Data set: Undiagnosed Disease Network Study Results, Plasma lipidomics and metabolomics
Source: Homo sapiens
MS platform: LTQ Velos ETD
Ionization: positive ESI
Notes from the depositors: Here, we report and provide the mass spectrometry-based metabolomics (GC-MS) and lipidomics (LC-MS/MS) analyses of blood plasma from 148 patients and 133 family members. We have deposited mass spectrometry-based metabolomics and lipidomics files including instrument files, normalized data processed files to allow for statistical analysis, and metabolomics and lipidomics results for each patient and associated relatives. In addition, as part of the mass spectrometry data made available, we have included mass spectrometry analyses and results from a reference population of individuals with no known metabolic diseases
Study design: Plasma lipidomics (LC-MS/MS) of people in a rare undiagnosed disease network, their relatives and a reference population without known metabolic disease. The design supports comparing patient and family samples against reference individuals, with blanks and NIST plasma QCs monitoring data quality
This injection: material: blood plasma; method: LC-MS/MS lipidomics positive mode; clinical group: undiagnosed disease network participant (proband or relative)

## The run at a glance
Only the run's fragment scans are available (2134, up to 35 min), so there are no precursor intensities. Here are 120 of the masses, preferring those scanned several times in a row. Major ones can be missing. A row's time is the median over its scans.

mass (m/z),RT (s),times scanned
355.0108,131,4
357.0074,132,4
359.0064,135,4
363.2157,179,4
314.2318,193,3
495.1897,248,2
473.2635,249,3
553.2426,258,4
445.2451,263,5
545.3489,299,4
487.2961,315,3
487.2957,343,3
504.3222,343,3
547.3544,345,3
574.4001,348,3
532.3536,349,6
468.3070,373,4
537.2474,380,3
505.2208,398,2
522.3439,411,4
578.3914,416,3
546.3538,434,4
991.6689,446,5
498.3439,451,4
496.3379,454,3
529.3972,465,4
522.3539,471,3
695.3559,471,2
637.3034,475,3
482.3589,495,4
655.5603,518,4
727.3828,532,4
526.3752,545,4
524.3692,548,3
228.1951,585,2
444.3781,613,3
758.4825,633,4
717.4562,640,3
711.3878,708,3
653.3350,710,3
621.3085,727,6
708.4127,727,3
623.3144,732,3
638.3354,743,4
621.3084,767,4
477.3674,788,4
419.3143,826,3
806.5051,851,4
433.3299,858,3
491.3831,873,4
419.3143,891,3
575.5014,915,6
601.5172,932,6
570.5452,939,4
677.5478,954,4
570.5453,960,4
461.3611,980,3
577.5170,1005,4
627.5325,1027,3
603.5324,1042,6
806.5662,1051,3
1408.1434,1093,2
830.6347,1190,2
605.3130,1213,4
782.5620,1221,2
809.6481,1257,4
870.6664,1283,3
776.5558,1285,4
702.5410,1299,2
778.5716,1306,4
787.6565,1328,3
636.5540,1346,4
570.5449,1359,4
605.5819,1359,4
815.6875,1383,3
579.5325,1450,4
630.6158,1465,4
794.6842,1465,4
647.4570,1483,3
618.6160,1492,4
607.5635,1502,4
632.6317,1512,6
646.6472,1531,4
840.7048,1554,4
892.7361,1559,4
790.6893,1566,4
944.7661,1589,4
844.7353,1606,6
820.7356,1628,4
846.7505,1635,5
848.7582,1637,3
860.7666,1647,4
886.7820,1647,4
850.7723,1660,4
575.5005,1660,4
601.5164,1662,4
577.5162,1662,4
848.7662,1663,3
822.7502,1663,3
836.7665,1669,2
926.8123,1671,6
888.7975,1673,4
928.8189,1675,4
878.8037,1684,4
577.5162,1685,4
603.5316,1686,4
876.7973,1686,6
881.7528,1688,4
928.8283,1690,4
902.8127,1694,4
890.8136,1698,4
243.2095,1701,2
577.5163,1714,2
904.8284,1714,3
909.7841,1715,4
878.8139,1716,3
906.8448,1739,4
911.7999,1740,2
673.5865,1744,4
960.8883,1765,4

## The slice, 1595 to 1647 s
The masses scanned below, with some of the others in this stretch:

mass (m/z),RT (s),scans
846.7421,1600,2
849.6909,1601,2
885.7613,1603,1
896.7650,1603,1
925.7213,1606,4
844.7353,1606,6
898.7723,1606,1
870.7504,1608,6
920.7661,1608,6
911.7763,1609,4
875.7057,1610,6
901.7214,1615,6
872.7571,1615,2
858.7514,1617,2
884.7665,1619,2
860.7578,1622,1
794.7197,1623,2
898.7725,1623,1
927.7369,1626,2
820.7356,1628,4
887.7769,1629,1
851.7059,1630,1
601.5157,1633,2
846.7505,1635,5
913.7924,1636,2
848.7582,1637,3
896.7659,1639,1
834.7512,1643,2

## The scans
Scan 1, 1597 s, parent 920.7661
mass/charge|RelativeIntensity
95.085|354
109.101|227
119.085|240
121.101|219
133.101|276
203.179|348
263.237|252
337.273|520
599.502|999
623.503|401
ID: Lipid: TG 56:8 (C59H98O6, [M+NH4]+).
Peak assignments: 95.085 = C7H11+; 109.101 = C8H13+; 119.085 = C9H11+; 121.101 = C9H13+; 133.101 = C10H13+; 203.179 = C15H23+; 263.237 = C18H31O+; 337.273 = C21H37O3+; 599.502 = C39H67O4+; 623.503 = C41H67O4+

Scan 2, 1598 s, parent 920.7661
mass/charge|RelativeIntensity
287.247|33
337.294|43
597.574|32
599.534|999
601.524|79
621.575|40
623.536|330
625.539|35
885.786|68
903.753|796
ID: Ion formula probably C59H102NO6+. A better scan would help confirm this.

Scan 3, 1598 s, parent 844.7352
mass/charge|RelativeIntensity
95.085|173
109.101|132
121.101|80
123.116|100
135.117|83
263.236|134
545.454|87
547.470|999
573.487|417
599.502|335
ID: Lipid: TG 50:4 (C53H94O6, [M+NH4]+).
Peak assignments: 95.085 = C7H11+; 109.101 = C8H13+; 121.101 = C9H13+; 123.116 = C9H15+; 135.117 = C10H15+; 263.236 = C18H31O+; 545.454 = C35H61O4+; 547.470 = C35H63O4+; 573.487 = C37H65O4+; 599.502 = C39H67O4+

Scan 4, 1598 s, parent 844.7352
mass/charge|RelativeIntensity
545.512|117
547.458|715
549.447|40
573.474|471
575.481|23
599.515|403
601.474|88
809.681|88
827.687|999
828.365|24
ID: Composition C53H98NO6+; not identified further.

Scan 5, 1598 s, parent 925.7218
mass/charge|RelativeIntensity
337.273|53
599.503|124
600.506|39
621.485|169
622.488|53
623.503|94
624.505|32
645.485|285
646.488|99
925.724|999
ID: Appears at about the same time as scan 1, and the two masses fit one molecule, C59H98O6, as [M+NH4]+ there and [M+Na]+ here. So this ion is probably C59H98NaO6+.
Peak assignments: 337.273 = C21H37O3+; 599.503 = C39H67O4+; 623.503 = C41H67O4+; 925.724 = C59H98NaO6+ (precursor)

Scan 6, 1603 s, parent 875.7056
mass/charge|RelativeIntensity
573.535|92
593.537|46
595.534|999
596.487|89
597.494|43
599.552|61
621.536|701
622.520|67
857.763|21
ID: Composition C55H96NaO6+; not identified further. A better scan would help confirm this.

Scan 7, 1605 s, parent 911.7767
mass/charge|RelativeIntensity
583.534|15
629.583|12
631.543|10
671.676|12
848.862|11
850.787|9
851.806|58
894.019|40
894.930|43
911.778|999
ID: Ion formula probably C57H103N2O6+. This ion alone may not settle the call.

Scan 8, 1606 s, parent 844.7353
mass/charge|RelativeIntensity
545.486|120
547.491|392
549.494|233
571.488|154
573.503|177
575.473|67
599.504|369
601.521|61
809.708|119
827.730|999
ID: Composition C53H98NO6+; not identified further.

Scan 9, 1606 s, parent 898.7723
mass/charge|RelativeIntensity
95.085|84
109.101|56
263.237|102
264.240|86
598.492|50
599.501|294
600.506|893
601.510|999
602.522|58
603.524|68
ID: Ion formula probably C57H102NO6+. What was isolated is the M+2 isotope of that ion.

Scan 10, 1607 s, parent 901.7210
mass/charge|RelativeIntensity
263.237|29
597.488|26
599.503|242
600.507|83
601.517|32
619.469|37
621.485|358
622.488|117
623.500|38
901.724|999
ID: Ion formula probably C57H98NaO6+.
Peak assignments: 263.237 = C18H31O+; 597.488 = C39H65O4+; 599.503 = C39H67O4+; 601.517 = C39H69O4+; 901.724 = C57H98NaO6+ (precursor)

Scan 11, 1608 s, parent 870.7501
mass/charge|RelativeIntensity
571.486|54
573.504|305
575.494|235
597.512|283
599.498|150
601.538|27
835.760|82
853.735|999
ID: Ion formula probably C55H100NO6+.

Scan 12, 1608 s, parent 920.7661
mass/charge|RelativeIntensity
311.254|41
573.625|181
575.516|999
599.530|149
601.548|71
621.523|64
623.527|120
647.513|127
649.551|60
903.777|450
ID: Ion formula probably C59H102NO6+.
Peak assignments: 575.516 = C41H67O+; 621.523 = C42H69O3+; 623.527 = C41H69NO3+•

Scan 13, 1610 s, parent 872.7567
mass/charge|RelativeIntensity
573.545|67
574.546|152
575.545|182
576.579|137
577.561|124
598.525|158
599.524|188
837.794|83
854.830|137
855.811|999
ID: Ion formula probably C55H100NO6+. What was isolated is the M+2 isotope of that ion.

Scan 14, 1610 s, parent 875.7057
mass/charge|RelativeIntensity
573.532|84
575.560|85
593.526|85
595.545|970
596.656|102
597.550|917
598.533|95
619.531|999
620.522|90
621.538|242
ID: Composition C55H96NaO6+; not identified further. A better scan would help confirm this.

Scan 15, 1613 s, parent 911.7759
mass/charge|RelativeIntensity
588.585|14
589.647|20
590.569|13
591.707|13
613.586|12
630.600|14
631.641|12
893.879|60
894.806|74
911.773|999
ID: Ion formula probably C57H103N2O6+. This ion alone may not settle the call.

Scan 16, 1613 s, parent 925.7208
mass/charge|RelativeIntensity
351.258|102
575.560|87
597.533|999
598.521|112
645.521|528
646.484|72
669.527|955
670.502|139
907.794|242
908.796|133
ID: This mass peaks at the same time as that of scan 1, and the two masses fit one molecule, C59H98O6, as [M+NH4]+ there and [M+Na]+ here. That would make the ion C59H98NaO6+.

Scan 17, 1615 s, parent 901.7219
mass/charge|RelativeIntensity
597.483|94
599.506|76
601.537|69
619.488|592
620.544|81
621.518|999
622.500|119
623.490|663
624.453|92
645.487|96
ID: Ion C57H98NaO6+, likely [M+Na]+ of C57H98O6; structure open. Likely class: Glycerolipids. A better scan would help confirm this.
Peak assignments: 597.483 = C37H66NaO4+; 601.537 = C36H73O6+; 619.488 = C36H68NaO6+; 621.518 = C40H70NaO3+

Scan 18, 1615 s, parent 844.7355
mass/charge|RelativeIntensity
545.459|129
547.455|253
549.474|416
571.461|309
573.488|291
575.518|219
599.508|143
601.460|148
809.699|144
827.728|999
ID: Composition C53H98NO6+; not identified further.

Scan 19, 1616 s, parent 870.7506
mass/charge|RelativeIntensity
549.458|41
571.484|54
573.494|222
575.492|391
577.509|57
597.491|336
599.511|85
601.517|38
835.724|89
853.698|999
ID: Composition C55H100NO6+; not identified further. A better scan would help confirm this. Some main peaks are unassigned, so the spectrum may be mixed.

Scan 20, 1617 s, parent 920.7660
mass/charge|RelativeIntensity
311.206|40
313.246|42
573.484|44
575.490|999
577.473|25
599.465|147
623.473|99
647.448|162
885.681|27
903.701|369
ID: Ion formula probably C59H102NO6+.
Peak assignments: 575.490 = C36H65NO4+•; 599.465 = C38H63O5+

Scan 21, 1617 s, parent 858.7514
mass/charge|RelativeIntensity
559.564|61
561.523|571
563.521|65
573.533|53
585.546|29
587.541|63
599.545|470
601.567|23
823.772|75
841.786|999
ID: Ion formula probably C54H100NO6+.
Peak assignments: 561.523 = C37H69O3+

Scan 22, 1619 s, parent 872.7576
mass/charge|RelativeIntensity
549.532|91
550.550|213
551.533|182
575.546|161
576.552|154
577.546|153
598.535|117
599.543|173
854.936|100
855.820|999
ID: Composition C55H100NO6+; not identified further. What was isolated is the M+2 isotope of that ion.

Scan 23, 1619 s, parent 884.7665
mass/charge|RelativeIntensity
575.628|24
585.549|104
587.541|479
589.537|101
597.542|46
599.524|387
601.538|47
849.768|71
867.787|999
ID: Ion formula probably C56H102NO6+. A better scan would help confirm this.

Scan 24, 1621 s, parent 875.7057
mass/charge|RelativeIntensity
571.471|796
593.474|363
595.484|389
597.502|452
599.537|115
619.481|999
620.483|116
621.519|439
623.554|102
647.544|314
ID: Composition C55H96NaO6+; not identified further. A better scan would help confirm this.

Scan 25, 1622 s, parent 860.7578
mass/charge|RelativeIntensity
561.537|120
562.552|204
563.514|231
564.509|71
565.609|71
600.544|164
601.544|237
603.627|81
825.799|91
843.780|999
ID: Composition C54H100NO6+; not identified further. What was isolated is the M+2 isotope of that ion.

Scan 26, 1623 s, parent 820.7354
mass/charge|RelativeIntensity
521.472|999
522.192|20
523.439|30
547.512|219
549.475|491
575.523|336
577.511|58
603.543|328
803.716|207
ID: Ion formula probably C51H98NO6+.

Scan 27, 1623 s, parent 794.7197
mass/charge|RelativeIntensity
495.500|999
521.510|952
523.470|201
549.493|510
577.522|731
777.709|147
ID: Ion formula probably C49H96NO6+.

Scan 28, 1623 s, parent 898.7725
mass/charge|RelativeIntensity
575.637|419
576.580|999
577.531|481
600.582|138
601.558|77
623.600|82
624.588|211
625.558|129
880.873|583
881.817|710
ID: Ion formula probably C57H102NO6+. What was isolated is the M+2 isotope of that ion.

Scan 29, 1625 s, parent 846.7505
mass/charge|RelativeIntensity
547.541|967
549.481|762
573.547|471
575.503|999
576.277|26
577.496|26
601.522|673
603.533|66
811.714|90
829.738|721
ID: Composition C53H100NO6+; not identified further.

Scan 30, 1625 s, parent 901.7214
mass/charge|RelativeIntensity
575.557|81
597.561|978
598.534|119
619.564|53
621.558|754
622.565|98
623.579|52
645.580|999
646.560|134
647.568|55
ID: Ion C57H98NaO6+, likely [M+Na]+ of C57H98O6; structure open. Likely class: Glycerolipids. A better scan would help confirm this.
Peak assignments: 597.561 = C41H73O2+

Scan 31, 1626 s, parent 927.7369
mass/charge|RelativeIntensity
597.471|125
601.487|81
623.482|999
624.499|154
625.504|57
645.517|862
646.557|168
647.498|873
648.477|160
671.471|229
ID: Composition C59H100NaO6+; not identified further. A better scan would help confirm this.

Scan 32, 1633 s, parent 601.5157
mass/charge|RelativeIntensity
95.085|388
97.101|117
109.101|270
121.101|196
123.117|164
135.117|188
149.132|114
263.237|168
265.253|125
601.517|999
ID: Ion C39H69O4+, likely [M+H-H2O]+ of C39H70O5; structure open.
Peak assignments: 95.085 = C7H11+; 97.101 = C7H13+; 109.101 = C8H13+; 121.101 = C9H13+; 123.117 = C9H15+; 135.117 = C10H15+; 149.132 = C11H17+; 263.237 = C18H31O+; 265.253 = C18H33O+; 601.517 = C39H69O4+ (precursor)

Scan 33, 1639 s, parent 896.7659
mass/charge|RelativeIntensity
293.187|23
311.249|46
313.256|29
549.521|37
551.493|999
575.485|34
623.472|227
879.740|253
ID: Ion formula probably C57H102NO6+.

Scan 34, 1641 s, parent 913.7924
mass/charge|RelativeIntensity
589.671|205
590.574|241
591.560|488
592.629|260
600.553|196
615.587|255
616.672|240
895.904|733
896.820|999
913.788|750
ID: Ion formula probably C57H105N2O6+. This ion alone may not settle the call.

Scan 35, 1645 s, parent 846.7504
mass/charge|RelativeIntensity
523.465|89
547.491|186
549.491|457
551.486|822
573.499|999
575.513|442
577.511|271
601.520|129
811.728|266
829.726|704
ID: Ion formula probably C53H100NO6+.

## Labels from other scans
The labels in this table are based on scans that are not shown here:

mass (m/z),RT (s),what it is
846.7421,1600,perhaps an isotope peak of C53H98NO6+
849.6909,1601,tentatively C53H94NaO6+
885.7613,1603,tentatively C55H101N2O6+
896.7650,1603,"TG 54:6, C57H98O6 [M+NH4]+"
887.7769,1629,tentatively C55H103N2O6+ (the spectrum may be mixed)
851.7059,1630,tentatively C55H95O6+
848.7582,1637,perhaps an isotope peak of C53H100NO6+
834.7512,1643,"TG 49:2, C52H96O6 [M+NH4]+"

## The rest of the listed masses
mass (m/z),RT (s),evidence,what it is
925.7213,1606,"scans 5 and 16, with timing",probably [M+Na]+ of the molecule that gives 920.7661 (TG 56:8)
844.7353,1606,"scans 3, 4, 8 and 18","TG 50:4, C53H94O6 [M+NH4]+"
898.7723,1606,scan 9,perhaps an isotope peak of C57H102NO6+
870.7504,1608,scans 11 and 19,tentatively C55H100NO6+
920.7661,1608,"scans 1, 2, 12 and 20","TG 56:8, C59H98O6 [M+NH4]+"
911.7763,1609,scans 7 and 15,tentatively C57H103N2O6+
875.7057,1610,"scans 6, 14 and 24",probably C55H96NaO6+
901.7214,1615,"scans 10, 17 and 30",probably C57H98O6 [M+Na]+
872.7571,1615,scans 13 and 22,perhaps an isotope peak of C55H100NO6+
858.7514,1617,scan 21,tentatively C54H100NO6+
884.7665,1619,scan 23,tentatively C56H102NO6+
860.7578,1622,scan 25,perhaps an isotope peak of C54H100NO6+
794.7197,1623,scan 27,tentatively C49H96NO6+
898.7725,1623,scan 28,perhaps an isotope peak of C57H102NO6+
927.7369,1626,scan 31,probably C59H100NaO6+
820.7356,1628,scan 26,tentatively C51H98NO6+
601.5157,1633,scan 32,probably C39H70O5 [M+H-H2O]+
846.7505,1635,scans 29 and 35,probably C53H100NO6+
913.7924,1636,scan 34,tentatively C57H105N2O6+
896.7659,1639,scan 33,tentatively C57H102NO6+

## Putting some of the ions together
- At 1608 s, 2 masses probably come from one molecule, TG 56:8 (C59H98O6): 920.7661 [M+NH4]+ and 925.7213 [M+Na]+.